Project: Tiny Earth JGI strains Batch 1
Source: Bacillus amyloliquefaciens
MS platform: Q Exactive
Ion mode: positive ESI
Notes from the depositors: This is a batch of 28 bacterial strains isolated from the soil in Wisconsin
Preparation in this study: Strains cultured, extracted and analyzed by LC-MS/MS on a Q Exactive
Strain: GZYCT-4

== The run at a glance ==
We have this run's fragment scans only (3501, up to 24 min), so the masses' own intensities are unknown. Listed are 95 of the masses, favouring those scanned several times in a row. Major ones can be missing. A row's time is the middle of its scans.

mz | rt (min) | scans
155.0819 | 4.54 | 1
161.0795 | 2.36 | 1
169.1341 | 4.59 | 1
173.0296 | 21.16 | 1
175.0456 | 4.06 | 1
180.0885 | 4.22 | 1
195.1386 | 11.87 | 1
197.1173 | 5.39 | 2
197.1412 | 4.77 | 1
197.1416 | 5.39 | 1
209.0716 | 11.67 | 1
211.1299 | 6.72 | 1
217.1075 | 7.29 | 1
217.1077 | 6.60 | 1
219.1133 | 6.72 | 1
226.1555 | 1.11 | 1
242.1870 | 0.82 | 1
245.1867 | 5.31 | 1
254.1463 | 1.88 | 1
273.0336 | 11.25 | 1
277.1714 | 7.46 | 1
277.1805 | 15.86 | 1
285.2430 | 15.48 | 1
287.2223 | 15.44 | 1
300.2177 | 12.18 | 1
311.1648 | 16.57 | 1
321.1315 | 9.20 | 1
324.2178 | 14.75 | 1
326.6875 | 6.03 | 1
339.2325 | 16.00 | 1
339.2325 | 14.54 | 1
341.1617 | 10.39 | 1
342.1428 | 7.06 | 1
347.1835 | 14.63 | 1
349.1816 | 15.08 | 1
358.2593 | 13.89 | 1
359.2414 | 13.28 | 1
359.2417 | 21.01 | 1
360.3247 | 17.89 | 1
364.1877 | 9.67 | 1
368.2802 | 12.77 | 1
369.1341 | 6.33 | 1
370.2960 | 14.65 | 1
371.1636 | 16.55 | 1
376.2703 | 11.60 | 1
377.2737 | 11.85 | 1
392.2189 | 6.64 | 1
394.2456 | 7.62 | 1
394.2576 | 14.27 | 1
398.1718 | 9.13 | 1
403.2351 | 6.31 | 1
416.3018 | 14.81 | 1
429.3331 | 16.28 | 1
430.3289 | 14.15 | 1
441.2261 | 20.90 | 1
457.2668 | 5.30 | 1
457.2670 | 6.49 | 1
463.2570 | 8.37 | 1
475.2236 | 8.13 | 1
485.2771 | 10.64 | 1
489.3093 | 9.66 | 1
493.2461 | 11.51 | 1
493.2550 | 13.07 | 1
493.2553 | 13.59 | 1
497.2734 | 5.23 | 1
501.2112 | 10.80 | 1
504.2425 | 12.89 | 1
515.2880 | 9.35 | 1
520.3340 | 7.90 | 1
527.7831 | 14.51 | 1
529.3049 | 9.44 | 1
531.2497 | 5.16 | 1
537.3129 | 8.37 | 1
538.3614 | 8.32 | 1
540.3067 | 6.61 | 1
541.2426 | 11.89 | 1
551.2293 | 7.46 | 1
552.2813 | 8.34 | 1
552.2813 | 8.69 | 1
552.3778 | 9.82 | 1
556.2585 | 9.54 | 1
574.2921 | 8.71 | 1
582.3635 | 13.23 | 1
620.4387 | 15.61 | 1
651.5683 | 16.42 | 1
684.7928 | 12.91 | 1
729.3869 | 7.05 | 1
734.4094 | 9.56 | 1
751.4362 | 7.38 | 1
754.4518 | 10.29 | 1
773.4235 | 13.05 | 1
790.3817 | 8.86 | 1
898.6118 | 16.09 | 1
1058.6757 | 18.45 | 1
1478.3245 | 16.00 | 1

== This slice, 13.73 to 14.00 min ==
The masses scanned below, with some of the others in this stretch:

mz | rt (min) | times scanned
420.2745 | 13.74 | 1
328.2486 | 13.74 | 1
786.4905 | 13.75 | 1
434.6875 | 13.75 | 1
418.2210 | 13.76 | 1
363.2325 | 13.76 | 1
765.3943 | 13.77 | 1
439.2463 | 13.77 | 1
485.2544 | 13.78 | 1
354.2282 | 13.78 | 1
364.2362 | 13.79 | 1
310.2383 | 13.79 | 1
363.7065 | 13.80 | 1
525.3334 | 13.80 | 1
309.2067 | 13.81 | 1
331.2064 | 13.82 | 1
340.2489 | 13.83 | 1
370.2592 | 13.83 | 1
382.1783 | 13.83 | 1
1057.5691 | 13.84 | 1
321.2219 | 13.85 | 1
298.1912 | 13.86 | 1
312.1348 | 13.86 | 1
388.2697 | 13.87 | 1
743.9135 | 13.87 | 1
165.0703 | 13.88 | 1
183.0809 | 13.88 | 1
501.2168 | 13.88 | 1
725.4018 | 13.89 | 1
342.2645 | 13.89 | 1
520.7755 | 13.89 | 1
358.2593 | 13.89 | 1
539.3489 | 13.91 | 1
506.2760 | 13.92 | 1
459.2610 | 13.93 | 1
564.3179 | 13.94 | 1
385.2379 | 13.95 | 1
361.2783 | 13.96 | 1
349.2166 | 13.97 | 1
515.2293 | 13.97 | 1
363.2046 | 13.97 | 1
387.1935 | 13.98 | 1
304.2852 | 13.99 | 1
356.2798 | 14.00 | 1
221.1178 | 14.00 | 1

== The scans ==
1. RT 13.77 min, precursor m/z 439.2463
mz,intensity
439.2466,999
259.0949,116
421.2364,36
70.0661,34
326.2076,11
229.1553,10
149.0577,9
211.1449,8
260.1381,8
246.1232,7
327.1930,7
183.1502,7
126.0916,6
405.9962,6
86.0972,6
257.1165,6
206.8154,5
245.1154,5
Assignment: Mass differences fit H2O to 421.2364. Low-mass fragments fit 126.0916 C7H12NO+.

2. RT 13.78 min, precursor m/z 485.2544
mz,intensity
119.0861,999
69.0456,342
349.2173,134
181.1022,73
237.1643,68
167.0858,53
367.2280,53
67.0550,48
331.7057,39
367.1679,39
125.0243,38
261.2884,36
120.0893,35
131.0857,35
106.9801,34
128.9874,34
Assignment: Tentative composition C28H37O7+. Another ion of the same compound would help confirm this.
Peaks: 67.0550 = C5H7+; 119.0861 = C9H11+; 167.0858 = C13H11+; 181.1022 = C14H13+; 237.1643 = C18H21+; 349.2173 = C24H29O2+; 367.2280 = C24H31O3+

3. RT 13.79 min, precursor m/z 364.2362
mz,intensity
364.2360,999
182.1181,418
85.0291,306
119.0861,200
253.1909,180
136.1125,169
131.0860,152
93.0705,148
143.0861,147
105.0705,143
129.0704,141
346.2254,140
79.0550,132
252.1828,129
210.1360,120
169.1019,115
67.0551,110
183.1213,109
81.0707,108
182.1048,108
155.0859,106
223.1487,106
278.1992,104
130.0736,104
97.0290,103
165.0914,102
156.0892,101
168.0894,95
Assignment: Mass differences fit H2O to 346.2254. Low-mass fragments fit 169.1019 C13H13+, 155.0859 C12H11+, 143.0861 C11H11+, 136.1125 C9H14N+, 131.0860 C10H11+, 129.0704 C10H9+, 119.0861 C9H11+, 105.0705 C8H9+, 97.0290 C5H5O2+, 93.0705 C7H9+, 85.0291 C4H5O2+, 79.0550 C6H7+.

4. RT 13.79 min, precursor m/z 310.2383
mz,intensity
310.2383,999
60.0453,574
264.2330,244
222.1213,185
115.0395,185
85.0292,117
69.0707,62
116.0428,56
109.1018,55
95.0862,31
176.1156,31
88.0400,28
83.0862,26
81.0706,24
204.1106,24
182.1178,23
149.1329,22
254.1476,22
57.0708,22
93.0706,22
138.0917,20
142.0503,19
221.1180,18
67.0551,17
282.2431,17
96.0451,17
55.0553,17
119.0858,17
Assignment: The ion is C18H32NO3+.
Peaks: 60.0453 = C2H6NO+; 69.0707 = C5H9+; 81.0706 = C6H9+; 83.0862 = C6H11+; 85.0292 = C4H5O2+; 88.0400 = C3H6NO2+; 95.0862 = C7H11+; 109.1018 = C8H13+; 115.0395 = C5H7O3+; 264.2330 = C17H30NO+ loss of CH2O2; 310.2383 = C18H32NO3+ (precursor)

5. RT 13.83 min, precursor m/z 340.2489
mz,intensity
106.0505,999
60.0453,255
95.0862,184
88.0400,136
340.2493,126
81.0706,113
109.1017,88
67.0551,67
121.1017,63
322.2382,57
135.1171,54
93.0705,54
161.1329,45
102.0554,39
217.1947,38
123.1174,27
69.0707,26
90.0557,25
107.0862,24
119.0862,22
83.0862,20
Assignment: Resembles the [M+H-H2O]+ spectrum of 3-hydroxylauroyl serine (CCCCCCCCCC(O)CC(=O)NC(CO)C(=O)O, m/z 286.2013); the precursor differs by +C4H6. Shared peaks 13, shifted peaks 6. Ion formula C19H34NO4+. Treat the relationship as a lead only.
Peaks: 60.0453 = C2H6NO+; 67.0551 = C5H7+; 69.0707 = C5H9+; 81.0706 = C6H9+; 83.0862 = C6H11+; 88.0400 = C3H6NO2+; 93.0705 = C7H9+; 95.0862 = C7H11+; 106.0505 = C3H8NO3+; 107.0862 = C8H11+; 109.1017 = C8H13+; 121.1017 = C9H13+; 123.1174 = C9H15+; 135.1171 = C10H15+; 161.1329 = C12H17+; 322.2382 = C19H32NO3+ loss of H2O; 340.2493 = C19H34NO4+ (precursor)

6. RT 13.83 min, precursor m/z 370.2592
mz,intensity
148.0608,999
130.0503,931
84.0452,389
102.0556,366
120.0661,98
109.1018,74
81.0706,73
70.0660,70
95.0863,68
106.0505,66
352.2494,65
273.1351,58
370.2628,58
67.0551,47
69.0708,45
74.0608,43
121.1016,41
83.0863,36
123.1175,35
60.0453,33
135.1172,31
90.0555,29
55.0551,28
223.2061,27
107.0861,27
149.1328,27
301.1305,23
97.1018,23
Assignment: The ion is C20H36NO5+. Class: Carboxylic acids and derivatives.
Peaks: 67.0551 = C5H7+; 69.0708 = C5H9+; 70.0660 = C4H8N+; 74.0608 = C3H8NO+; 81.0706 = C6H9+; 84.0452 = C4H6NO+; 95.0863 = C7H11+; 102.0556 = C4H8NO2+; 106.0505 = C3H8NO3+; 109.1018 = C8H13+; 120.0661 = C4H10NO3+; 121.1016 = C9H13+; 130.0503 = C5H8NO3+; 148.0608 = C5H10NO4+; 352.2494 = C20H34NO4+ loss of H2O; 370.2628 = C20H36NO5+ (precursor)

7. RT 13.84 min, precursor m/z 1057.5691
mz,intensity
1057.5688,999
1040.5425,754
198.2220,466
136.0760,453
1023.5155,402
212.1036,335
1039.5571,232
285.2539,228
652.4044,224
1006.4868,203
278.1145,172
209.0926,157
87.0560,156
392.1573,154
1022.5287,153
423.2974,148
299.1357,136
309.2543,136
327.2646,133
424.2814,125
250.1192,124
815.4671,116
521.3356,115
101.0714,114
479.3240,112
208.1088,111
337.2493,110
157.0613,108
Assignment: Ion C49H77N12O14+, likely [M+H]+ of C49H76N12O14; structure open.
Peaks: 87.0560 = C3H7N2O+; 101.0714 = C4H9N2O+; 136.0760 = C8H10NO+; 157.0613 = C6H9N2O3+; 198.2220 = C13H28N+; 208.1088 = C10H14N3O2+; 209.0926 = C10H13N2O3+; 212.1036 = C9H14N3O3+; 250.1192 = C12H16N3O3+; 278.1145 = C13H16N3O4+; 285.2539 = C16H33N2O2+; 309.2543 = C18H33N2O2+; 327.2646 = C18H35N2O3+; 337.2493 = C19H33N2O3+; 424.2814 = C22H38N3O5+; 1040.5425 = C49H74N11O14+ loss of NH3; 1057.5688 = C49H77N12O14+ (precursor)
Ranked candidates for C49H76N12O14 [M+H]+: 17% Iturin A-4, CC(C)CCCCCCCCCC1CC(O)=NC(CC(N)=O)C(O)=NC(Cc2ccc(O)cc2)C(O)=NC(CC(N)=O)C(O)=NC(CCC(N)=O)C(=O)N2CCCC2C(O)=NC(CC(N)=O)C(O)=NC(CO)C(O)=N1; 4% C-15 iturin A, CCC(C)CCCCCCCCC1CC(=O)NC(CC(N)=O)C(=O)NC(Cc2ccc(O)cc2)C(=O)NC(CC(N)=O)C(=O)NC(CCC(N)=O)C(=O)N2CCCC2C(=O)NC(CC(N)=O)C(=O)NC(CO)C(=O)N1; 79% something else

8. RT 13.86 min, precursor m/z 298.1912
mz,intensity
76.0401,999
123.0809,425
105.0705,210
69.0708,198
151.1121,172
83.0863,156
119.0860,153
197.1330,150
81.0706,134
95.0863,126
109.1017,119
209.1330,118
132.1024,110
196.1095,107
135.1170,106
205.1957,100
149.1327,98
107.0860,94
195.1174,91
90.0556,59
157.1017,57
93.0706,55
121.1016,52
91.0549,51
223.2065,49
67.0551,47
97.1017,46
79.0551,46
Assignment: Low-mass fragments fit 157.1017 C12H13+, 151.1121 C10H15O+, 149.1327 C11H17+, 135.1170 C10H15+, 132.1024 C6H14NO2+, 123.0809 C8H11O+, 121.1016 C9H13+, 119.0860 C9H11+, 109.1017 C8H13+, 107.0860 C8H11+, 105.0705 C8H9+, 95.0863 C7H11+, 93.0706 C7H9+, 91.0549 C7H7+, 90.0556 C3H8NO2+, 83.0863 C6H11+, 81.0706 C6H9+.

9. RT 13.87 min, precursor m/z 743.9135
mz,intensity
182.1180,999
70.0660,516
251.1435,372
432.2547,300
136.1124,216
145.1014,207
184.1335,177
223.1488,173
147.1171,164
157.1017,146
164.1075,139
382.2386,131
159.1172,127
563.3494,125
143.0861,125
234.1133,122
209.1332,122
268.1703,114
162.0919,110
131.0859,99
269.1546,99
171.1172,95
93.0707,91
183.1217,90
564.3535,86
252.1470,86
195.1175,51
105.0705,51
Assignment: Low-mass fragments fit 171.1172 C13H15+, 164.1075 C10H14NO+, 159.1172 C12H15+, 157.1017 C12H13+, 147.1171 C11H15+, 145.1014 C11H13+, 143.0861 C11H11+, 136.1124 C9H14N+, 131.0859 C10H11+, 105.0705 C8H9+, 93.0707 C7H9+.

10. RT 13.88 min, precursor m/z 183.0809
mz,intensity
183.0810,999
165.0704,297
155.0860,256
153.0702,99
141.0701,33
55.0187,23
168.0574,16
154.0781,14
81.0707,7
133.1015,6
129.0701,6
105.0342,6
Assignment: The ion is C13H11O+.
Peaks: 55.0187 = C3H3O+; 141.0701 = C11H9+ loss of C2H2O; 153.0702 = C12H9+ loss of CH2O; 155.0860 = C12H11+ loss of CO; 165.0704 = C13H9+ loss of H2O; 183.0810 = C13H11O+ (precursor)

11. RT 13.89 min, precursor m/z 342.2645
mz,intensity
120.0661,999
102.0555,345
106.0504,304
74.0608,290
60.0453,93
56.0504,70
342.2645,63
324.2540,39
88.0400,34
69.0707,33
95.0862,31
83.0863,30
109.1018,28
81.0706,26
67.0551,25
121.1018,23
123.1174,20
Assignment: [M+H]+ of FA 15:1 amide of threonine, C19H35NO4; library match, given at the level the spectrum supports.
Peaks: 56.0504 = C3H6N+; 67.0551 = C5H7+; 69.0707 = C5H9+; 74.0608 = C3H8NO+; 81.0706 = C6H9+; 83.0863 = C6H11+; 95.0862 = C7H11+; 102.0555 = C4H8NO2+; 109.1018 = C8H13+; 120.0661 = C4H10NO3+; 121.1018 = C9H13+; 123.1174 = C9H15+; 324.2540 = C19H34NO3+ loss of H2O; 342.2645 = C19H36NO4+ (precursor)

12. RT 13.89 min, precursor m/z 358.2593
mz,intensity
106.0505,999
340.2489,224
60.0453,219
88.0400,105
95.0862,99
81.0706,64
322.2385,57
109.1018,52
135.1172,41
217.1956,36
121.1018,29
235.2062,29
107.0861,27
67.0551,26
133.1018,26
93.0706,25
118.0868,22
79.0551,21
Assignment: Level 3: related to the [M+H]+ ion of 3-hydroxyhexadecanoyl serine, CCCCCCCCCCCCCC(O)CC(=O)NC(CO)C(=O)O, with -H2 (-2.0157 Da). 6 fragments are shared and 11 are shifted. Formula C19H35NO5, [M+H]+. Likely change: two fewer hydrogens (one more ring or double bond).
Peaks: 60.0453 = C2H6NO+; 67.0551 = C5H7+; 79.0551 = C6H7+; 81.0706 = C6H9+; 88.0400 = C3H6NO2+; 93.0706 = C7H9+; 95.0862 = C7H11+; 106.0505 = C3H8NO3+; 107.0861 = C8H11+; 109.1018 = C8H13+; 121.1018 = C9H13+; 133.1018 = C10H13+; 135.1172 = C10H15+; 217.1956 = C16H25+; 235.2062 = C16H27O+; 322.2385 = C19H32NO3+ loss of 2 H2O; 340.2489 = C19H34NO4+ loss of H2O

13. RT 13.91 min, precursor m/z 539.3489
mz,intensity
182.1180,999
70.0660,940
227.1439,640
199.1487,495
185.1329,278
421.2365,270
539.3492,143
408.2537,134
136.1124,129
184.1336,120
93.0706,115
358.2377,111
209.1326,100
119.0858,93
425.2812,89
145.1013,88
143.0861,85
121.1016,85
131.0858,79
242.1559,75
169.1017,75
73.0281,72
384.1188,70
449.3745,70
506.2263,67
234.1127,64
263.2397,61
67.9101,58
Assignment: Low-mass fragments fit 169.1017 C13H13+, 143.0861 C11H11+, 136.1124 C9H14N+, 131.0858 C10H11+, 121.1016 C9H13+, 119.0858 C9H11+, 93.0706 C7H9+.

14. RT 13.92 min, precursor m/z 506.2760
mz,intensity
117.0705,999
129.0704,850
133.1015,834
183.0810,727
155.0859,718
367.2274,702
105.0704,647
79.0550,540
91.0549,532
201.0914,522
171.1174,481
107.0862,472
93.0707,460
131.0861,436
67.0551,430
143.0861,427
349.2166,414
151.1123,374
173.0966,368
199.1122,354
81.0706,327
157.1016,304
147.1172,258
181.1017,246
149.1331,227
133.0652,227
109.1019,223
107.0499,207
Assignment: Ion C27H40NO8+, likely [M+NH4]+ of C27H36O8; structure open.
Peaks: 67.0551 = C5H7+; 79.0550 = C6H7+; 81.0706 = C6H9+; 91.0549 = C7H7+; 93.0707 = C7H9+; 105.0704 = C8H9+; 107.0499 = C7H7O+; 107.0862 = C8H11+; 109.1019 = C8H13+; 117.0705 = C9H9+; 129.0704 = C10H9+; 131.0861 = C10H11+; 133.0652 = C9H9O+; 133.1015 = C10H13+; 143.0861 = C11H11+; 147.1172 = C11H15+; 149.1331 = C11H17+; 151.1123 = C10H15O+; 155.0859 = C12H11+; 157.1016 = C12H13+; 171.1174 = C13H15+; 173.0966 = C12H13O+; 181.1017 = C14H13+; 183.0810 = C13H11O+; 199.1122 = C14H15O+; 201.0914 = C13H13O2+; 349.2166 = C24H29O2+; 367.2274 = C24H31O3+
Ranked candidates for C27H36O8 [M+NH4]+: 21% 7-o-malonyl macrolactin A, CC1CCCC=CC=CC(O)CC(O)CC=CC=CC(OC(=O)CC(=O)O)CC=CC=CC(=O)O1; 79% something else

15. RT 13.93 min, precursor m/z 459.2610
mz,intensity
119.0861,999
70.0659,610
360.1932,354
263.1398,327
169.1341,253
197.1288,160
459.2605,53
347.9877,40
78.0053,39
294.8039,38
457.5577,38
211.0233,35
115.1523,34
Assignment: Low-mass fragments fit 169.1341 C9H17N2O+, 119.0861 C9H11+.

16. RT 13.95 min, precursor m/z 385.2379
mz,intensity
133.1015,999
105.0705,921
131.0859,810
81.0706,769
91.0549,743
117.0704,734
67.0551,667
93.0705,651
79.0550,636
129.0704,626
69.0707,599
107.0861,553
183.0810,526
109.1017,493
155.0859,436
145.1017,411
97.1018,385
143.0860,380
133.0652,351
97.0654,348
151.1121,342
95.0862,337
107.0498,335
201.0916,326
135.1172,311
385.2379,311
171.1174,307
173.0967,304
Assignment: The ion is C24H33O4+.
Peaks: 67.0551 = C5H7+; 69.0707 = C5H9+; 79.0550 = C6H7+; 81.0706 = C6H9+; 91.0549 = C7H7+; 93.0705 = C7H9+; 95.0862 = C7H11+; 97.0654 = C6H9O+; 97.1018 = C7H13+; 105.0705 = C8H9+; 107.0498 = C7H7O+; 107.0861 = C8H11+; 109.1017 = C8H13+; 117.0704 = C9H9+; 129.0704 = C10H9+; 131.0859 = C10H11+; 133.0652 = C9H9O+; 133.1015 = C10H13+; 135.1172 = C10H15+; 143.0860 = C11H11+; 145.1017 = C11H13+; 151.1121 = C10H15O+; 155.0859 = C12H11+; 171.1174 = C13H15+; 173.0967 = C12H13O+; 183.0810 = C13H11O+; 201.0916 = C13H13O2+; 385.2379 = C24H33O4+ (precursor)
Ranked candidates for C24H34O5 [M+H-H2O]+: 11% macrolactin F, CC1CCCC=CCCC(=O)CC(O)CC=CC=CC(O)CC=CC=CC(=O)O1; 5% CCC1CCCC(O)C(C)C(=O)C=CC=CCC(O)CC=CC=CC=CC(=O)O1; 84% something else

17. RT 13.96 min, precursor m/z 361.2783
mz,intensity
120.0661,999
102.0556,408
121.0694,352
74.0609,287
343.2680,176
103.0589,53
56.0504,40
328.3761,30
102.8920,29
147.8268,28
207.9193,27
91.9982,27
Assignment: Tentative composition C19H38NO5+. The selected precursor is its M+1 isotope peak.

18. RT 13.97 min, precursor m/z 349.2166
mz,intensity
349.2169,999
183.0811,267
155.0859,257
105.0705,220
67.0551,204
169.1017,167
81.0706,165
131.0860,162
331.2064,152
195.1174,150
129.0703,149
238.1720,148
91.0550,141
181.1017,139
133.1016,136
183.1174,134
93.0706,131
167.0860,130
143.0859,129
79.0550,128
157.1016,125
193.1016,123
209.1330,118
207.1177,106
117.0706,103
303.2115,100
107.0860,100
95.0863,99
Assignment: The ion is C24H29O2+.
Peaks: 67.0551 = C5H7+; 79.0550 = C6H7+; 81.0706 = C6H9+; 91.0550 = C7H7+; 93.0706 = C7H9+; 95.0863 = C7H11+; 105.0705 = C8H9+; 107.0860 = C8H11+; 117.0706 = C9H9+; 129.0703 = C10H9+; 131.0860 = C10H11+; 133.1016 = C10H13+; 143.0859 = C11H11+; 155.0859 = C12H11+; 157.1016 = C12H13+; 167.0860 = C13H11+; 169.1017 = C13H13+; 181.1017 = C14H13+; 183.0811 = C13H11O+; 183.1174 = C14H15+; 193.1016 = C15H13+; 195.1174 = C15H15+; 207.1177 = C16H15+; 209.1330 = C16H17+; 238.1720 = C18H22+•; 303.2115 = C23H27+ loss of CH2O2; 331.2064 = C24H27O+ loss of H2O; 349.2169 = C24H29O2+ (precursor)

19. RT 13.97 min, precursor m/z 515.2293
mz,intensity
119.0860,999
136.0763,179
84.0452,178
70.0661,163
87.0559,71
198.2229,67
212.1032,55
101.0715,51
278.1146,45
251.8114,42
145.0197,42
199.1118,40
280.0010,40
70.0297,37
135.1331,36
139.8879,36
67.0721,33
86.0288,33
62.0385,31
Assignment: Low-mass fragments fit 136.0763 C8H10NO+, 119.0860 C9H11+, 101.0715 C4H9N2O+, 87.0559 C3H7N2O+, 84.0452 C4H6NO+. Possible markers: 136.0763 (tyrosine immonium), 84.0452 (glutamate or glutamine fragment).

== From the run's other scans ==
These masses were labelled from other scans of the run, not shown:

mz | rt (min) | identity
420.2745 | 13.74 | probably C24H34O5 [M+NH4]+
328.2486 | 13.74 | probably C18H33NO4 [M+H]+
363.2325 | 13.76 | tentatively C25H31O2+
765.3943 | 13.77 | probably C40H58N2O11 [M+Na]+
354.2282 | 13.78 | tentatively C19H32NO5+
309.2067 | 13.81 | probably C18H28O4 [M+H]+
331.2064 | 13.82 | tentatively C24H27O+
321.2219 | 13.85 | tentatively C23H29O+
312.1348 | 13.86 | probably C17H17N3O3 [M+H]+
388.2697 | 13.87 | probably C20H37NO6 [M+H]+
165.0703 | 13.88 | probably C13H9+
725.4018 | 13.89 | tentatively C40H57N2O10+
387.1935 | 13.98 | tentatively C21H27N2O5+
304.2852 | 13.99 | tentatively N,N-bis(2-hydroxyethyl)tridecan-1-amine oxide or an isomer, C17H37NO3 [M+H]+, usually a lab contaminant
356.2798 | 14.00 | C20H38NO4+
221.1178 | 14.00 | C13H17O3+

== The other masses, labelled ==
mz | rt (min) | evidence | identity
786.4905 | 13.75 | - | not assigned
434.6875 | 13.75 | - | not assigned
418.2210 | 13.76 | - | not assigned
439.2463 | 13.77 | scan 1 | not assigned
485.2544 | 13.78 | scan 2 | tentatively C28H37O7+
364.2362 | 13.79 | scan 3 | not assigned
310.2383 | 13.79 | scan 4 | C18H32NO3+
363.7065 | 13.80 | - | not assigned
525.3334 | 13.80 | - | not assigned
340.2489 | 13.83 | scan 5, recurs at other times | C19H34NO4+ (perhaps background, or a peak's tail)
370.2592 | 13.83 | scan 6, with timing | probably [M+H-H2O]+ of the molecule that gives 388.2697 (C20H37NO6)
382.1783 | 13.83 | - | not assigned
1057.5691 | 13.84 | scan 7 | probably C49H76N12O14 [M+H]+
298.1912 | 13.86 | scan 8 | not assigned
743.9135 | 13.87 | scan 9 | not assigned
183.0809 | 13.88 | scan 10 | C13H11O+
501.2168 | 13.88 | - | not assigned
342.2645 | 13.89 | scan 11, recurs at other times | putatively FA 15:1 amide of threonine, C19H35NO4 [M+H]+ (perhaps background, or a peak's tail)
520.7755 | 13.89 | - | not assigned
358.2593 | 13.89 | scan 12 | probably C19H35NO5 [M+H]+
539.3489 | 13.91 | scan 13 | not assigned
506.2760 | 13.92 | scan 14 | probably C27H36O8 [M+NH4]+
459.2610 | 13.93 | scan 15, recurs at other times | not assigned (perhaps background, or a peak's tail)
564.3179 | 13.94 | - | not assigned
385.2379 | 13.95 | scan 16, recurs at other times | C24H33O4+ (perhaps background, or a peak's tail)
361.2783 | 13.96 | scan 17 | perhaps an isotope peak of C19H38NO5+
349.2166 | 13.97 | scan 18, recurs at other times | C24H29O2+ (perhaps background, or a peak's tail)
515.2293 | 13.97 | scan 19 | not assigned
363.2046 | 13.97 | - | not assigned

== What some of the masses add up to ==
- At 13.87 min, 2 masses probably come from one molecule, C20H37NO6: 388.2697 [M+H]+ and 370.2592 [M+H-H2O]+.